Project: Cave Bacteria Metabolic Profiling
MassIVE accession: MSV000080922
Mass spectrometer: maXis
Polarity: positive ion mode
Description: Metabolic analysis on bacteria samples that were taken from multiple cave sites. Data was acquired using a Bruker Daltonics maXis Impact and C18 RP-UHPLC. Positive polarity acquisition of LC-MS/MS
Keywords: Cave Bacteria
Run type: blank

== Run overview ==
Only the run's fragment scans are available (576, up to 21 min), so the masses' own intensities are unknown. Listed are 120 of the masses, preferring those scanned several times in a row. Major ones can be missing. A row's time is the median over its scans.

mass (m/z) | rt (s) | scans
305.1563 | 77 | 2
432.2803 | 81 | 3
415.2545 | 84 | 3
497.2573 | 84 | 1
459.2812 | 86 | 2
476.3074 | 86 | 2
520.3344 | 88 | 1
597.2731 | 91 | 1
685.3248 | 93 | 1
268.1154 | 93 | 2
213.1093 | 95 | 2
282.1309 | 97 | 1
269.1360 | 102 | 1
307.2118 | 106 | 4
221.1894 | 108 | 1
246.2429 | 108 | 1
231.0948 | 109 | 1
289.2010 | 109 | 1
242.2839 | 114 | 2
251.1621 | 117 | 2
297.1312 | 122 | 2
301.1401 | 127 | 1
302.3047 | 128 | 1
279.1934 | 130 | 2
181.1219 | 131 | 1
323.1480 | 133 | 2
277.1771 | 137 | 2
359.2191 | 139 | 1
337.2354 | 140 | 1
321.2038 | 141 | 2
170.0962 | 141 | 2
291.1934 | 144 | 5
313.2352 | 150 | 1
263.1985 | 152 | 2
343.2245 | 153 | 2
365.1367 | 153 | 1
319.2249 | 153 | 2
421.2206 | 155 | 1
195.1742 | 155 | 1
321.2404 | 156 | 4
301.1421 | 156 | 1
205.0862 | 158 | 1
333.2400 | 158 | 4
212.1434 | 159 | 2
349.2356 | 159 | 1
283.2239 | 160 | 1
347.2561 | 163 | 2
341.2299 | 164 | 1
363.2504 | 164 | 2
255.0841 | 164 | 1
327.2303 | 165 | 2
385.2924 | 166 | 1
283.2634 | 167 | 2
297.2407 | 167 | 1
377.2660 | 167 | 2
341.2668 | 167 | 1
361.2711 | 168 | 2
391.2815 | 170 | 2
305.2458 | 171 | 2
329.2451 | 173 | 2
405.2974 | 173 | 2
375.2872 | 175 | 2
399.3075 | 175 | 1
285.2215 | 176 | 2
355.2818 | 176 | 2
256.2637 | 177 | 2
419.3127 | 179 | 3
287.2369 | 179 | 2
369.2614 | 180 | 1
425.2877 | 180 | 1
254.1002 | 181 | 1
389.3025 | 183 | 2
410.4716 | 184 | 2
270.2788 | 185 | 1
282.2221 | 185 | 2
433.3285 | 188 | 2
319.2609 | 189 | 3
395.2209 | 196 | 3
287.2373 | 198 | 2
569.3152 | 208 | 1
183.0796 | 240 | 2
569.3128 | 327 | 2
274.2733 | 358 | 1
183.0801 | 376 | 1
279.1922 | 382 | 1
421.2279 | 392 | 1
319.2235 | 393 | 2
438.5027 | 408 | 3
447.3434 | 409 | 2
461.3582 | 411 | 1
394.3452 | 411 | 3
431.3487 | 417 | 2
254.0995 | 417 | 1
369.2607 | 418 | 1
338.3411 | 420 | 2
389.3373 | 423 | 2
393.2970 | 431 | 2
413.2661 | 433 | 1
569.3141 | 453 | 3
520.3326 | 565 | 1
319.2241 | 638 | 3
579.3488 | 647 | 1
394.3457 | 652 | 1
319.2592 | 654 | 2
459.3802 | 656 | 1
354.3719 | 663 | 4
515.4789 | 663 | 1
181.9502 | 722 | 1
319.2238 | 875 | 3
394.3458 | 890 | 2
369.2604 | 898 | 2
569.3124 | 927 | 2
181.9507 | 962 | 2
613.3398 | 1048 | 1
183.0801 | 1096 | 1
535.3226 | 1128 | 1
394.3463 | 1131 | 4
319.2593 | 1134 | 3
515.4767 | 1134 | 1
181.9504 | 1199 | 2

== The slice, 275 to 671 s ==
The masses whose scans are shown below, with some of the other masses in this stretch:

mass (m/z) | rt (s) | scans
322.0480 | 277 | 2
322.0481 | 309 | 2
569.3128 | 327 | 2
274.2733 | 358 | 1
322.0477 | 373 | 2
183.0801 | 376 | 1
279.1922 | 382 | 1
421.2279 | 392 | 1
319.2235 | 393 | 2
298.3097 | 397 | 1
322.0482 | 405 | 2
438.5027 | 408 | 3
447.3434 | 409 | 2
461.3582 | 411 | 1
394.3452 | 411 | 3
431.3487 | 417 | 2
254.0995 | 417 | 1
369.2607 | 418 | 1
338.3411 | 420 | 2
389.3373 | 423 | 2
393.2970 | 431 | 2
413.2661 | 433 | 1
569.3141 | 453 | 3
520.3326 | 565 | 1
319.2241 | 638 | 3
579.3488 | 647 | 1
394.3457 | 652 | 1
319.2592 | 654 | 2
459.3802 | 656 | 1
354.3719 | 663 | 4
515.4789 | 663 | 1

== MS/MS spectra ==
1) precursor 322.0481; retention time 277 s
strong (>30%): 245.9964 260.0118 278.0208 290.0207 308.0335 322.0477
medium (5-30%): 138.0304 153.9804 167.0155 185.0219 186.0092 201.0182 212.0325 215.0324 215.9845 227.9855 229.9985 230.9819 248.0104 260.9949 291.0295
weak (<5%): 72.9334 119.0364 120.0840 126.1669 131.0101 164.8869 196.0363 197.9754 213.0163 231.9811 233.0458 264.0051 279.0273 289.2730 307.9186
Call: Losses from the precursor: CH4O to 290.0207. Candidate ion formulas, none certain: C13H12N3O5S+ 0.54. The first would be C13H11N3O5S as [M+H]+.

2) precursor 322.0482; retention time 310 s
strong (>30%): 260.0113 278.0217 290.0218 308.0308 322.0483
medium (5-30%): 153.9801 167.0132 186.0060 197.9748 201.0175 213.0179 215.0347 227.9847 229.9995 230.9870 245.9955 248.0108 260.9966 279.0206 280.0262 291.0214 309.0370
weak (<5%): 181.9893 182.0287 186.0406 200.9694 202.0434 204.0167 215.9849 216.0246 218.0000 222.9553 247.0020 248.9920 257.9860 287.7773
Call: Losses from the precursor: CH4O to 290.0218. Candidate ion formulas, none certain: C13H12N3O5S+ 0.52. The first would be C13H11N3O5S as [M+H]+.

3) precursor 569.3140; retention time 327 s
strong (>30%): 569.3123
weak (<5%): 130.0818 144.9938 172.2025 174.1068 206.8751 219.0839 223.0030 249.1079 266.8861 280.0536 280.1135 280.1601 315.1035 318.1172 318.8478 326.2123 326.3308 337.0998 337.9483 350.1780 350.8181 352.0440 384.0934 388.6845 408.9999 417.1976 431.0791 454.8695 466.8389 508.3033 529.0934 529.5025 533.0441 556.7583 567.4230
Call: Tentative composition C24H50NaO13+. This ion alone may not settle the call.

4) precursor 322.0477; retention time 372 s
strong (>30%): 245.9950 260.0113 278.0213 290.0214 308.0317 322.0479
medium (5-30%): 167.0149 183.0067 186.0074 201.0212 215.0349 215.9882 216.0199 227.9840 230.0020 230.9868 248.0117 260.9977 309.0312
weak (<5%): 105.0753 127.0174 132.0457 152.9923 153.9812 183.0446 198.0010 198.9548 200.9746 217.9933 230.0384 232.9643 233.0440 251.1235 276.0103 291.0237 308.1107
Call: Losses from the precursor: CH4O to 290.0214. Candidate ion formulas, none certain: C13H12N3O5S+ 0.18.

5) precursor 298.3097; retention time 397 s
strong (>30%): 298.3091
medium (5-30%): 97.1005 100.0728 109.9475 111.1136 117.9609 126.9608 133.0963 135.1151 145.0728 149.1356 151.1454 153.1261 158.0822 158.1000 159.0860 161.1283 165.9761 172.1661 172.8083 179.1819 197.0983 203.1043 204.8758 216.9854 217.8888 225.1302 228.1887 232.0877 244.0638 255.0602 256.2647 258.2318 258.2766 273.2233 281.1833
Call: Losses from the precursor: C3H6 to 256.2647. Tentative composition C19H40NO+.

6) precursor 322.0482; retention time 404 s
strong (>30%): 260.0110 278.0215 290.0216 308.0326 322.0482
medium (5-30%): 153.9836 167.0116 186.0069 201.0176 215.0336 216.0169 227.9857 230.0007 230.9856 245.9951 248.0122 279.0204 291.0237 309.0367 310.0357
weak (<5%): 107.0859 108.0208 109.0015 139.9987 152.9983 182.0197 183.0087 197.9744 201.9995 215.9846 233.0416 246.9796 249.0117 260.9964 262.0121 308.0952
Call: Losses from the precursor: CH4O to 290.0216. Candidate ion formulas, none certain: C13H12N3O5S+ 0.54. The first would be C13H11N3O5S as [M+H]+.

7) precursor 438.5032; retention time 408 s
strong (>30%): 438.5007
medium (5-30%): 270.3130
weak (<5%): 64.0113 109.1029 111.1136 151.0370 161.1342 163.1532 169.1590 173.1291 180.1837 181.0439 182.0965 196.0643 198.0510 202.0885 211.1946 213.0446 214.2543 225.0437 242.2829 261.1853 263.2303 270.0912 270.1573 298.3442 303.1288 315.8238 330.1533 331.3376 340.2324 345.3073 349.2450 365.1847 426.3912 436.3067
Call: Tentative composition C30H64N+.

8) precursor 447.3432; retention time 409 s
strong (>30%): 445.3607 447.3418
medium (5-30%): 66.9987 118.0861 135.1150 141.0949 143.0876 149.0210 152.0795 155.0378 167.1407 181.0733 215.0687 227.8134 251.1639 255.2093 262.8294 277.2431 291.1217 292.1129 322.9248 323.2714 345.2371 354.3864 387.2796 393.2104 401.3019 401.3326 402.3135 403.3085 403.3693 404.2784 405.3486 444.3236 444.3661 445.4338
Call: Losses from the precursor: C2H6O to 401.3019. Low-mass fragments fit 118.0861 C5H12NO2+.

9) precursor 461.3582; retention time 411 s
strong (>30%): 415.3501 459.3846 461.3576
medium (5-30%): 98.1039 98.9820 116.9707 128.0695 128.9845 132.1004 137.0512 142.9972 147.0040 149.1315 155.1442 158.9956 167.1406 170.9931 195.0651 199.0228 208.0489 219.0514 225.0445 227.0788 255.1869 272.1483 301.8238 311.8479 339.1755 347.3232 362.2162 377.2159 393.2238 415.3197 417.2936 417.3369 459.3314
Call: Losses from the precursor: CH2O2 to 415.3501, C2H6O to 415.3197. Low-mass fragments fit 142.9972 C5H3O5+.

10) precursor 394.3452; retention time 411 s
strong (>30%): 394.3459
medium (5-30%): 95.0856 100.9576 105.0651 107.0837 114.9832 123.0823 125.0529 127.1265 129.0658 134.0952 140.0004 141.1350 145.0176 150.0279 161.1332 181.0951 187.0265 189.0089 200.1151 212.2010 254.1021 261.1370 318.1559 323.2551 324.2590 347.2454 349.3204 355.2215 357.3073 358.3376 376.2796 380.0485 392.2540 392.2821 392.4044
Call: Tentative composition C28H44N+. A better scan would help confirm this.

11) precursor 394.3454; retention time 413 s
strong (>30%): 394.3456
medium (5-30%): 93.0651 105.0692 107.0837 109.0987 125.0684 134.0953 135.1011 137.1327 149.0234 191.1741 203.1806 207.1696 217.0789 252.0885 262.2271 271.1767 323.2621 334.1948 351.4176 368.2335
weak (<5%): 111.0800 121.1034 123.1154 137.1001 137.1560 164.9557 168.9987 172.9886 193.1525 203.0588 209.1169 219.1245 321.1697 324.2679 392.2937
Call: Tentative composition C28H44N+. A better scan would help confirm this.

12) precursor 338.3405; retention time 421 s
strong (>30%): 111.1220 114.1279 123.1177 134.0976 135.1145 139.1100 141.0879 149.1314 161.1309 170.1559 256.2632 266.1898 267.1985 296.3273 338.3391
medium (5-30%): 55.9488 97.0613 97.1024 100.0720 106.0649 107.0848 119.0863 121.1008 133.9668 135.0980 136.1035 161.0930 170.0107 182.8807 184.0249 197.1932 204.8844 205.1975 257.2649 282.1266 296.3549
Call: Tentative composition C22H44NO+. This spectrum alone may not be enough to confirm it.

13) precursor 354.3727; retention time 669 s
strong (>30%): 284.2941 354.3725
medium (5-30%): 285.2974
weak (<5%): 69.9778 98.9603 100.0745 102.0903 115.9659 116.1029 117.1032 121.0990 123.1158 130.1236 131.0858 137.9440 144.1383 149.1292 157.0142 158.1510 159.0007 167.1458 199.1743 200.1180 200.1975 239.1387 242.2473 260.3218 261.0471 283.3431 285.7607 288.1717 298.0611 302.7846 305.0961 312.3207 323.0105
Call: Ion C23H48NO+, likely [M+H]+ of C23H47NO; structure open. Class: Fatty Acyls.
Candidates for C23H47NO [M+H]+, with the chance of each: 0.14 amylamine-C18:0, CCCCCCCCCCCCCCCCCC(=O)NCCCCC; 0.11 N-(3-methylbutyl)octadecanamide, CCCCCCCCCCCCCCCCCC(=O)NCCC(C)C; 0.05 N-undecyldodecanamide, CCCCCCCCCCCNC(=O)CCCCCCCCCCC; 0.70 something else

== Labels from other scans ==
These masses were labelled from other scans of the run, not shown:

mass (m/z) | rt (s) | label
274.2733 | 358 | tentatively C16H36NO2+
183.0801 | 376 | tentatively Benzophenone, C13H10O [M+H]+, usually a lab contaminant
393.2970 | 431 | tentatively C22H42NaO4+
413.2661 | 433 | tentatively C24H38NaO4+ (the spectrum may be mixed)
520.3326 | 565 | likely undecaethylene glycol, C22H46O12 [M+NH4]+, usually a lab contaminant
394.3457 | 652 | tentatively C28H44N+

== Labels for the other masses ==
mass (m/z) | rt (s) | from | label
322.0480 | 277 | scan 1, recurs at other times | unknown (perhaps background, or a peak's tail)
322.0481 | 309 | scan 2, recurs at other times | unknown (perhaps background, or a peak's tail)
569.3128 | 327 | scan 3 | tentatively C24H50NaO13+
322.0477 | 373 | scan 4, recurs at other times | unknown (perhaps background, or a peak's tail)
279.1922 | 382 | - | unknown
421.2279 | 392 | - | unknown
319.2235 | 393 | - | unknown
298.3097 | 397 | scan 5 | tentatively C19H40NO+
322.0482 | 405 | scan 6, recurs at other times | unknown (perhaps background, or a peak's tail)
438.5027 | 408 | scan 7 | tentatively C30H64N+
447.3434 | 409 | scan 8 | unknown
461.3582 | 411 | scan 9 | unknown
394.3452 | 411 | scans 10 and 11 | tentatively C28H44N+
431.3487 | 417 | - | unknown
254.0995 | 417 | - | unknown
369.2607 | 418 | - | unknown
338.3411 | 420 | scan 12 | tentatively C22H44NO+
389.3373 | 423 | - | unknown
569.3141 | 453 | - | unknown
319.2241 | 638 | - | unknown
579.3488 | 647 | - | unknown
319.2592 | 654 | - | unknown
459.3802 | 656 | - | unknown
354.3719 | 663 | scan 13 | probably C23H47NO [M+H]+
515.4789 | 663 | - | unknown